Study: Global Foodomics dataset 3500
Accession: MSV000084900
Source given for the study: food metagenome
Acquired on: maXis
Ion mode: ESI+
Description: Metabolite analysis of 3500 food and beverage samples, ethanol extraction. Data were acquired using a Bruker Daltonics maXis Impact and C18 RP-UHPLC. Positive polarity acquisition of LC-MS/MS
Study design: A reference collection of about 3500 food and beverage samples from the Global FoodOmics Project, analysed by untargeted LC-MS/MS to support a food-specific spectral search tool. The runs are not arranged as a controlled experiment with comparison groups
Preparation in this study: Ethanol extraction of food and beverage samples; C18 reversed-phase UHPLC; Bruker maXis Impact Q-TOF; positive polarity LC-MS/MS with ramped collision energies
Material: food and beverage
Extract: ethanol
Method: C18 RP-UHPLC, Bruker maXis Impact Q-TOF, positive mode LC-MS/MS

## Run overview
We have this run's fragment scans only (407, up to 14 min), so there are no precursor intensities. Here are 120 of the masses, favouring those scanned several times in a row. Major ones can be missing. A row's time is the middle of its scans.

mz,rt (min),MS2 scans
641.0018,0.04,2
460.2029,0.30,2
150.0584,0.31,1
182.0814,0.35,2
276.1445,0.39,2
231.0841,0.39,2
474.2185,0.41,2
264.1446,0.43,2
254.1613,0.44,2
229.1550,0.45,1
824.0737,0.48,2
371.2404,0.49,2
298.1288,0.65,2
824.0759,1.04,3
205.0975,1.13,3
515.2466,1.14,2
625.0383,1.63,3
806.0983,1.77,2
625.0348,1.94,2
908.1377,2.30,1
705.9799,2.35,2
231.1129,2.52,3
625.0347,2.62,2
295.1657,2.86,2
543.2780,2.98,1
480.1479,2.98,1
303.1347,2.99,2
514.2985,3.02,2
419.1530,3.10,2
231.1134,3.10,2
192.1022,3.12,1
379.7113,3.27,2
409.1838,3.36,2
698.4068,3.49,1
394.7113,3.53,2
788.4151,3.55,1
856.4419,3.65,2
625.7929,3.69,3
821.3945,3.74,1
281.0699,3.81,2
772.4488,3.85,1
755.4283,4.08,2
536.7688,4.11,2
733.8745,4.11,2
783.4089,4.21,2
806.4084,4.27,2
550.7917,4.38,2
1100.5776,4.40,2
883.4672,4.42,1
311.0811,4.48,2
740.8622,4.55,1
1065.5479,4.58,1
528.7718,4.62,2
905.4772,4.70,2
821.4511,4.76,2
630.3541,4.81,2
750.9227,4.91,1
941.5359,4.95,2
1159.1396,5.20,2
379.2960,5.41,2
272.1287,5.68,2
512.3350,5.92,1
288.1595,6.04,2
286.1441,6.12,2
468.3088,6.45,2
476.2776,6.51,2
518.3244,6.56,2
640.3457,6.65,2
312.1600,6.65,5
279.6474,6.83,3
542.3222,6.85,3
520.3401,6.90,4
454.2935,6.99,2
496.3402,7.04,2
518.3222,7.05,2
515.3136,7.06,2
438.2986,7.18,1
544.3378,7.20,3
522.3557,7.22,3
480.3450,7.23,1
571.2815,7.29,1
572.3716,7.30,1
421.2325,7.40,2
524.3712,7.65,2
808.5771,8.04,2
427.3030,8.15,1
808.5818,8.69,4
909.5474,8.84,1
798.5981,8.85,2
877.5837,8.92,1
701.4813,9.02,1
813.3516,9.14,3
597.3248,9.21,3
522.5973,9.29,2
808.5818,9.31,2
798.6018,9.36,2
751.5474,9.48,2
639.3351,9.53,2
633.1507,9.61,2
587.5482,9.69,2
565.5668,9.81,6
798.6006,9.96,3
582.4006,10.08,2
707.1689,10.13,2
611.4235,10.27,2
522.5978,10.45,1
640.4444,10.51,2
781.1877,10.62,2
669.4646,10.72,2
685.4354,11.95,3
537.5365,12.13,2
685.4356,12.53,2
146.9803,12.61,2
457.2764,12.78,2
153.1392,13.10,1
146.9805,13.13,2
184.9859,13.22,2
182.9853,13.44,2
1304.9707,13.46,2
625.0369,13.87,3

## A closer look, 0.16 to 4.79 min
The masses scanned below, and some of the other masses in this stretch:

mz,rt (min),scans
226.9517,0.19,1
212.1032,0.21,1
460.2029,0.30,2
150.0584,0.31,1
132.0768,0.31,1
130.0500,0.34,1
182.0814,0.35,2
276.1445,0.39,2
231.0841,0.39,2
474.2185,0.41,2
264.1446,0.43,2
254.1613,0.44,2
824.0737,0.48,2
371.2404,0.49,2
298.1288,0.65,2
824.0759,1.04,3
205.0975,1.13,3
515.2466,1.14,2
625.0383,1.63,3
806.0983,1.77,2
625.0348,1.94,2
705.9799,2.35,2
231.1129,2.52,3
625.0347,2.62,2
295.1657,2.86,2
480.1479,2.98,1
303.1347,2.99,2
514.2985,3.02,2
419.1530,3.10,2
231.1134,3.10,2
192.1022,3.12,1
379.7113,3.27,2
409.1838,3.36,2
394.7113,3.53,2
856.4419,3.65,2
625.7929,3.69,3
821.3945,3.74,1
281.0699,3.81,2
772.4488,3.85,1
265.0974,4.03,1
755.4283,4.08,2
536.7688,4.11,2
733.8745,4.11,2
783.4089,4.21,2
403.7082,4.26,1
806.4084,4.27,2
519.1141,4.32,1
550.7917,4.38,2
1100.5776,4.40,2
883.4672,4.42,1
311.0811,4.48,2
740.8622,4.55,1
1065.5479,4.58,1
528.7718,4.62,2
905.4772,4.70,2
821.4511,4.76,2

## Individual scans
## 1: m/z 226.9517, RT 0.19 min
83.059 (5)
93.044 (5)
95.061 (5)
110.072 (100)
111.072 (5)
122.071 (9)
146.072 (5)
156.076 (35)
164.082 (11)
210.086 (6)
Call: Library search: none. No formula scored well.

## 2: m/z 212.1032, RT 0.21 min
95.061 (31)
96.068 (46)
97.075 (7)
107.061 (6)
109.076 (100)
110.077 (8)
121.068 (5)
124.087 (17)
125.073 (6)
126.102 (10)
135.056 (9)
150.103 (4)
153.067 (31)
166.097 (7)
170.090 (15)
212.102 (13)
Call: [M+H]+ of C9H13N3O3, probably N-Acetyl-3-methylhistidine, CC(=O)NC(Cc1cncn1C)C(=O)O.
Structure candidates for C9H13N3O3 [M+H]+, most likely first: 0.78 N-Acetyl-3-methylhistidine, CC(=O)NC(Cc1cncn1C)C(=O)O | 0.03 N-Acetyl-1-methyl-histidine, CC(=O)NC(Cc1cn(C)cn1)C(=O)O | 0.19 something else
Assigned peaks: m/z 95.061 C5H7N2+ (piece *Cc1cncn1C) | m/z 107.061 C6H7N2+ (C3H7NO3 lost) | m/z 109.076 C6H9N2+ (C3H5NO3 lost) | m/z 124.087 C6H10N3+ (C3H4O3 lost) | m/z 126.102 C6H12N3+ (C3H2O3 lost) | m/z 135.056 C7H7N2O+ (C2H7NO2 lost) | m/z 150.103 C8H12N3+ (CH2O3 lost) | m/z 153.067 C7H9N2O2+ (piece *C(Cc1cncn1C)C(=O)O) | m/z 166.097 C8H12N3O+ (CH2O2 lost) | m/z 212.102 precursor

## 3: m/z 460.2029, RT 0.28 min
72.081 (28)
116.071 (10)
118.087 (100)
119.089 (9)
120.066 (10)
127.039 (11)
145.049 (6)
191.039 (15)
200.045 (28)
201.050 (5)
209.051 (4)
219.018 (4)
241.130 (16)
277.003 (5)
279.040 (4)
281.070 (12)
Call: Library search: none. No formula scored well. Low-mass fragments fit 127.039 C6H7O3+, 120.066 C4H10NO3+, 118.087 C5H12NO2+, 116.071 C5H10NO2+, 72.081 C4H10N+.

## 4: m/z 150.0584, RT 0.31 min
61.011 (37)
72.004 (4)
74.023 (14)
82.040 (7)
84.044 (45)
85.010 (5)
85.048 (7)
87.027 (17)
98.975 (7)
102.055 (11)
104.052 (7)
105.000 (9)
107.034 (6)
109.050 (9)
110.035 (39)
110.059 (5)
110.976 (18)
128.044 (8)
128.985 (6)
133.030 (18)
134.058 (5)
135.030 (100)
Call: The ion is C5H12NO2S+. Much of the strong signal is not assigned to this ion.

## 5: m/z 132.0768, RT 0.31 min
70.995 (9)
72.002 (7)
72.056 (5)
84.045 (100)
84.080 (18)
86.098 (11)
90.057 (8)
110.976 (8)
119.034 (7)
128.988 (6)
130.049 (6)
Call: The ion is C4H10N3O2+. This scan alone may not settle the call.

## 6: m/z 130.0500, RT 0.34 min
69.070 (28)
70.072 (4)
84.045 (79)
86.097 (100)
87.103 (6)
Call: The ion is C5H8NO3+. Much of the strong signal is not assigned to this ion.

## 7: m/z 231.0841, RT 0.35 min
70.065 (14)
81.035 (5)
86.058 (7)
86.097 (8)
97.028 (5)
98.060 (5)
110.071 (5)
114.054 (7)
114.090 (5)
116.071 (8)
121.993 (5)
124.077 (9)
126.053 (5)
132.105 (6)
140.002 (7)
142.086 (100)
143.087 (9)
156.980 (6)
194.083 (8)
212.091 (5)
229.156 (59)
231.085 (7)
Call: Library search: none. No formula scored well.

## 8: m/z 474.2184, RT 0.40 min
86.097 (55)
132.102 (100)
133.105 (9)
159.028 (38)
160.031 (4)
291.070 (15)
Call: Likely formula C19H31N5O9 ([M+H]+, ion C19H32N5O9+). This scan alone may not settle the call.
Structure candidates for C19H31N5O9 [M+H]+, most likely first: 0.11 CC(C)C(N)C(=O)NC(CC(=O)O)C(=O)NCC(=O)N1CCCC1C(=O)NC(CO)C(=O)O (in silico) | 0.89 something else
Assigned peaks: m/z 86.097 C5H12N+ | m/z 132.102 C6H14NO2+ | m/z 159.028 C4H5N3O4+• | m/z 291.070 C9H13N3O8+•

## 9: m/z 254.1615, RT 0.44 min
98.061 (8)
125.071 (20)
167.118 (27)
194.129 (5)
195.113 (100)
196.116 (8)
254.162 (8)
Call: The ion is C11H20N5O2+.
Assigned peaks: m/z 98.061 C5H8NO+ (C6H12N4O lost) | m/z 125.071 C6H9N2O+ (C5H11N3O lost) | m/z 167.118 C9H15N2O+ (C2H5N3O lost) | m/z 194.129 C10H16N3O+ (CH4N2O lost) | m/z 195.113 C10H15N2O2+ (CH5N3 lost) | m/z 254.162 precursor

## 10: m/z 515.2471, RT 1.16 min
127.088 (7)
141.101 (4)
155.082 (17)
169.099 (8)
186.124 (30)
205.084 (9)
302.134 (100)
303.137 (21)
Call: Likely formula C21H34N6O9 ([M+H]+, ion C21H35N6O9+).
Structure candidates for C21H34N6O9 [M+H]+, most likely first: 0.21 CC(C)C(NC(=O)C(N)CC(N)=O)C(=O)N1CCCC1C(=O)NCC(=O)NC(CCC(=O)O)C(=O)O (in silico) | 0.79 something else
Assigned peaks: m/z 155.082 C7H11N2O2+ | m/z 186.124 C8H16N3O2+ | m/z 205.084 C8H9N6O+ | m/z 302.134 C12H20N3O6+

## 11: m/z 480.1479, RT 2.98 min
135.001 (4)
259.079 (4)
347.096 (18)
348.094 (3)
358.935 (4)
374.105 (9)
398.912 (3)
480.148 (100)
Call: The ion is C20H27NNaO11+.
Structure candidates for C20H27NO11 [M+Na]+, most likely first: 0.18 amygdalin, N#CC(OC1OC(COC2OC(CO)C(O)C(O)C2O)C(O)C(O)C1O)c1ccccc1 | 0.82 something else
Assigned peaks: m/z 259.079 C9H16NaO7+ | m/z 347.096 C12H20NaO10+ (C8H7NO lost) | m/z 348.094 C13H18NO10+ (C7H9NaO lost) | m/z 480.148 precursor

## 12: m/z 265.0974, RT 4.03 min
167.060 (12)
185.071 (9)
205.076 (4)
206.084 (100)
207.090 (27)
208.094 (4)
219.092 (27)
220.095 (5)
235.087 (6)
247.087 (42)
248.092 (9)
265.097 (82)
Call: [M+H]+ of C16H12N2O2, probably Perlolyrine, OCc1ccc(-c2nccc3c2[nH]c2ccccc23)o1.
Structure candidates for C16H12N2O2 [M+H]+, most likely first: 0.74 Perlolyrine, OCc1ccc(-c2nccc3c2[nH]c2ccccc23)o1 | 0.26 something else
Assigned peaks: m/z 167.060 C11H7N2+ (piece *c1nccc2c1[nH]c1ccccc12) | m/z 185.071 C11H9N2O+ (C5H4O lost) | m/z 205.076 C14H9N2+ (C2H4O2 lost) | m/z 206.084 C14H10N2+• | m/z 219.092 C15H11N2+ (CH2O2 lost) | m/z 235.087 C15H11N2O+ (CH2O lost) | m/z 247.087 C16H11N2O+ (H2O lost) | m/z 265.097 precursor

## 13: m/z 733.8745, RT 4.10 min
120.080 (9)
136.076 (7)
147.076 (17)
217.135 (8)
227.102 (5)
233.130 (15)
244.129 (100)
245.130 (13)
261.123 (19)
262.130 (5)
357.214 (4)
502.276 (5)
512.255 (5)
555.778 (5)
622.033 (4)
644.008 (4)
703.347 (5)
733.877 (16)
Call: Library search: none. No formula scored well. Low-mass fragments fit 147.076 C5H11N2O3+, 136.076 C8H10NO+.

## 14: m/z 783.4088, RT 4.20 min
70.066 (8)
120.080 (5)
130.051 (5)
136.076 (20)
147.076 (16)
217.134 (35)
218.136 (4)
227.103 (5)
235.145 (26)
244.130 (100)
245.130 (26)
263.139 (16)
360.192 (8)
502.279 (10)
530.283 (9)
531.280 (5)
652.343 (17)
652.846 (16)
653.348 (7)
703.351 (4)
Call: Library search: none. No formula scored well. Low-mass fragments fit 136.076 C8H10NO+, 70.066 C4H8N+. Commonly read as 136.076 (tyrosine immonium), though other structures fit.

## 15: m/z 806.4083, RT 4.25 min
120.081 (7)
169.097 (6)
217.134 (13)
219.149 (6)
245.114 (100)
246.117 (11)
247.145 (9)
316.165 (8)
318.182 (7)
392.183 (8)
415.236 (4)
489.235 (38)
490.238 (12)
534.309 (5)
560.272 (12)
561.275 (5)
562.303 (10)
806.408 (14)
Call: [M+H]+ of C41H55N7O10; a weak lead is CC(NC(=O)C(NC(=O)C(N)Cc1ccccc1)C(C)C)C(=O)N1CCCC1C(=O)NC(Cc1ccccc1)C(=O)N1CCCC1C(=O)NC(CCC(=O)O)C(=O)O or something close to it.
Assigned peaks: m/z 120.081 C8H10N+ | m/z 169.097 C8H13N2O2+ | m/z 217.134 C13H17N2O+ | m/z 219.149 C13H19N2O+ | m/z 247.145 C14H19N2O2+ | m/z 316.165 C17H22N3O3+ | m/z 318.182 C17H24N3O3+ | m/z 489.235 C24H33N4O7+ | m/z 560.272 C27H38N5O8+ | m/z 806.408 precursor

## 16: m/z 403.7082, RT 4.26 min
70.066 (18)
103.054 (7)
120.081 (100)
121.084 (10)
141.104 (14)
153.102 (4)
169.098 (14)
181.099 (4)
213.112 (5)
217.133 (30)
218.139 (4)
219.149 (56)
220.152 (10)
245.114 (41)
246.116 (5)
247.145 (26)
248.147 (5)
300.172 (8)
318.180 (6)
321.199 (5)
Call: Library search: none. No formula scored well. Low-mass fragments fit 120.081 C8H10N+, 103.054 C8H7+. Commonly read as 120.081 (phenylalanine immonium), though other structures fit.

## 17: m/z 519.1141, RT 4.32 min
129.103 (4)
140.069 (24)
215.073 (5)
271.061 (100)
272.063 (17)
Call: The ion is C24H23O13+.
Structure candidates for C24H23O13 [M]+, most likely first: 0.11 Pelargonidin 3-O-(6-O-malonyl-glucoside), O=C(O)CC(=O)OCC1OC(Oc2cc3c(O)cc(O)cc3[o+]c2-c2ccc(O)cc2)C(O)C(O)C1O | 0.89 something else
Assigned peaks: m/z 271.061 C15H11O5+

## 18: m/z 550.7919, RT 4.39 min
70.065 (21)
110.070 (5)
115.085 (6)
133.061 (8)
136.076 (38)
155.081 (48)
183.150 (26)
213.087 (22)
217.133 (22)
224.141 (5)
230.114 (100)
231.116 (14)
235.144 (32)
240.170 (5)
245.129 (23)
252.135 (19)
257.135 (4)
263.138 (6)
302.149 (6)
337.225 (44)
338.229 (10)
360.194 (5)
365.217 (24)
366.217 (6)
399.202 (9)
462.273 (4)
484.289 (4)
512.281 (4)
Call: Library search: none. No formula scored well. Low-mass fragments fit 136.076 C8H10NO+, 70.065 C4H8N+. Commonly read as 136.076 (tyrosine immonium), 70.065 (proline immonium), though other structures fit.

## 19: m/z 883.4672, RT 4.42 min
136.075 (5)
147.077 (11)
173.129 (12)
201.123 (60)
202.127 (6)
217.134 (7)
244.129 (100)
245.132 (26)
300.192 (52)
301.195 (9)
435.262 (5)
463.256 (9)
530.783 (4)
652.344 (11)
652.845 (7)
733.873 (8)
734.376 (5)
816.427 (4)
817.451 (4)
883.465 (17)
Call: Best ion formula, uncertain: C45H71O17+. This ion alone may not settle the call.

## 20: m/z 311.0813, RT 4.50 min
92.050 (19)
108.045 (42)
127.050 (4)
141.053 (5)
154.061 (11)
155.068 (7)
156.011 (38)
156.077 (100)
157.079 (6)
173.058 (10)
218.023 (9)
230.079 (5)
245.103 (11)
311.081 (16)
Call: [M+H]+ of C12H14N4O4S, probably Sulfadimethoxine, COc1cc(NS(=O)(=O)c2ccc(N)cc2)nc(OC)n1.
Structure candidates for C12H14N4O4S [M+H]+, most likely first: 0.79 Sulfadimethoxine, COc1cc(NS(=O)(=O)c2ccc(N)cc2)nc(OC)n1 | 0.09 sulphamoprine, COc1cc(OC)nc(NS(=O)(=O)c2ccc(N)cc2)n1 | 0.05 Sulfadoxine, COc1ncnc(NS(=O)(=O)c2ccc(N)cc2)c1OC | 0.07 something else
Assigned peaks: m/z 92.050 C6H6N+ (piece *c1ccc(N)cc1) | m/z 108.045 C6H6NO+ | m/z 127.050 C5H7N2O2+ (C7H8N2O2S lost) | m/z 154.061 C6H8N3O2+ (piece *Nc1cc(OC)nc(OC)n1) | m/z 156.011 C6H6NO2S+ (piece *S(=O)(=O)c1ccc(N)cc1) | m/z 156.077 C6H10N3O2+ (piece *Nc1cc(OC)nc(OC)n1) | m/z 218.023 C6H8N3O4S+ (piece *S(=O)(=O)Nc1cc(OC)nc(OC)n1) | m/z 245.103 C12H13N4O2+ (H2O2S lost) | m/z 311.081 precursor

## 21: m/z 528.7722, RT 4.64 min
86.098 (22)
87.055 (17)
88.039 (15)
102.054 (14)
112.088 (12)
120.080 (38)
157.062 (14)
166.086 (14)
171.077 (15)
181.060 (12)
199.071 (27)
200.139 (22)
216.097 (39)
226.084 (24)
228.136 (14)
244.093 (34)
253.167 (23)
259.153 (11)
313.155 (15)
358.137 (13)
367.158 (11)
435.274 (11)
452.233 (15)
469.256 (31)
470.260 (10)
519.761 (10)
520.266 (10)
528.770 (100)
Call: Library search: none. No formula scored well. Low-mass fragments fit 171.077 C7H11N2O3+, 112.088 C5H10N3+, 88.039 C3H6NO2+, 87.055 C3H7N2O+.

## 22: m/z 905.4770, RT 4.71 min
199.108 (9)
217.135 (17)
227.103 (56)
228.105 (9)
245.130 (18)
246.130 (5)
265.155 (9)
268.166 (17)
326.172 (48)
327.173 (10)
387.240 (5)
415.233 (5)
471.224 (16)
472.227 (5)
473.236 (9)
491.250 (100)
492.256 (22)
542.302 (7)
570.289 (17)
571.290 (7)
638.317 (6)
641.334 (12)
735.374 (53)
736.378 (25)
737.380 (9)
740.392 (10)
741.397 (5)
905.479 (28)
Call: [M+H]+ of C46H64N8O11; probably CC(NC(=O)C(N)C(C)C)C(=O)N1CCCC1C(=O)NC(Cc1ccccc1)C(=O)N1CCCC1C(=O)NC(CCC(=O)O)C(=O)NC(C(=O)NC(Cc1ccccc1)C(=O)O)C(C)C or a near isomer.
Assigned peaks: m/z 199.108 C9H15N2O3+ | m/z 217.135 C13H17N2O+ | m/z 227.103 C10H15N2O4+ | m/z 245.130 C14H17N2O2+ | m/z 265.155 C14H21N2O3+ | m/z 268.166 C13H22N3O3+ | m/z 326.172 C15H24N3O5+ | m/z 542.302 C33H40N3O4+ | m/z 570.289 C24H40N7O9+ | m/z 638.317 C28H44N7O10+ | m/z 905.479 precursor

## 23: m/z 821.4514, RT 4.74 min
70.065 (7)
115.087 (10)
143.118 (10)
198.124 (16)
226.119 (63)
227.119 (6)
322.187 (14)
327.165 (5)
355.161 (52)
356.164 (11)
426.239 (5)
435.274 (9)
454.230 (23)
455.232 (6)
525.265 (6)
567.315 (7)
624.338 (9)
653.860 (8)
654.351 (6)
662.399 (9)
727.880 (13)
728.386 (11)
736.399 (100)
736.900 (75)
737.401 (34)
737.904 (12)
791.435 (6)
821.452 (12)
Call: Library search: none. No formula scored well. Low-mass fragments fit 143.118 C7H15N2O+, 115.087 C5H11N2O+, 70.065 C4H8N+.

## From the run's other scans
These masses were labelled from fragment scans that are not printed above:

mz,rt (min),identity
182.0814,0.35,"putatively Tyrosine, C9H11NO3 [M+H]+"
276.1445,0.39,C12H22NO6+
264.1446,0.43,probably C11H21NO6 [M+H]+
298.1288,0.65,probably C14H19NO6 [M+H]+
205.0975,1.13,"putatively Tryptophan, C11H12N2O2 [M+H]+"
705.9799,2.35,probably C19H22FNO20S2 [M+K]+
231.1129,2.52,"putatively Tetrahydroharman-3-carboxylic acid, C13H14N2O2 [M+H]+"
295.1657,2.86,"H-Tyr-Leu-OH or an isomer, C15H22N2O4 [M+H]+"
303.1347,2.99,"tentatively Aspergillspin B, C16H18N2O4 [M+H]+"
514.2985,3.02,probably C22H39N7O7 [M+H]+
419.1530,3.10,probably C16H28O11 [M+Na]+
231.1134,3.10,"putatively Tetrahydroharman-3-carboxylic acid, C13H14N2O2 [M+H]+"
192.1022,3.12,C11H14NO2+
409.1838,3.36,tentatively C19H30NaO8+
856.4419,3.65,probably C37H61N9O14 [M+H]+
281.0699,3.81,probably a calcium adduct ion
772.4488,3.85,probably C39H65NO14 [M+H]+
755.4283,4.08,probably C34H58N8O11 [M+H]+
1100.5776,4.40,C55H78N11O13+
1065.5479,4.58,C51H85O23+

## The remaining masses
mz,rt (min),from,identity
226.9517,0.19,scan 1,not assigned
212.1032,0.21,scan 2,"likely N-Acetyl-3-methylhistidine, C9H13N3O3 [M+H]+"
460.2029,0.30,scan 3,not assigned
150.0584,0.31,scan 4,probably C5H12NO2S+ (the spectrum may be mixed)
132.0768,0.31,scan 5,probably C4H10N3O2+
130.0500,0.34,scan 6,probably C5H8NO3+ (the spectrum may be mixed)
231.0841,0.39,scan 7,not assigned
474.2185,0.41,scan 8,probably C19H31N5O9 [M+H]+
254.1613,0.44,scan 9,C11H20N5O2+
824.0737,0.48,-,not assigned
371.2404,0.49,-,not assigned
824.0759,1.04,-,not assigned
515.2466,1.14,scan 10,probably C21H34N6O9 [M+H]+
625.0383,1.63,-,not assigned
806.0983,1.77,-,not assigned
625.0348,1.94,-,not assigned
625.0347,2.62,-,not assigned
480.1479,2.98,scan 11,C20H27NNaO11+
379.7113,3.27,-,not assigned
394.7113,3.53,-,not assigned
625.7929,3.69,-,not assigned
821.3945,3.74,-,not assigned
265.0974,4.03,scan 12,"likely Perlolyrine, C16H12N2O2 [M+H]+"
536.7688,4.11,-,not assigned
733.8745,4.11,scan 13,not assigned
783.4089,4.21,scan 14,not assigned
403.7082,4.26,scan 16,not assigned
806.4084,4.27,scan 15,"tentatively CC(NC(=O)C(NC(=O)C(N)Cc1ccccc1)C(C)C)C(=O)N1CCCC1C(=O)NC(Cc1ccccc1)C(=O)N1CCCC1C(=O)NC(CCC(=O)O)C(=O)O or an isomer, C41H55N7O10 [M+H]+"
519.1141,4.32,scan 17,C24H23O13+
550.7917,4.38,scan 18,not assigned
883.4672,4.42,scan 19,tentatively C45H71O17+
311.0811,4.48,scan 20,"likely Sulfadimethoxine, C12H14N4O4S [M+H]+, often an added standard"
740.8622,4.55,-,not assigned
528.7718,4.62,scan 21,not assigned
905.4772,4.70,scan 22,"likely CC(NC(=O)C(N)C(C)C)C(=O)N1CCCC1C(=O)NC(Cc1ccccc1)C(=O)N1CCCC1C(=O)NC(CCC(=O)O)C(=O)NC(C(=O)NC(Cc1ccccc1)C(=O)O)C(C)C or an isomer, C46H64N8O11 [M+H]+"
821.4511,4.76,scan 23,not assigned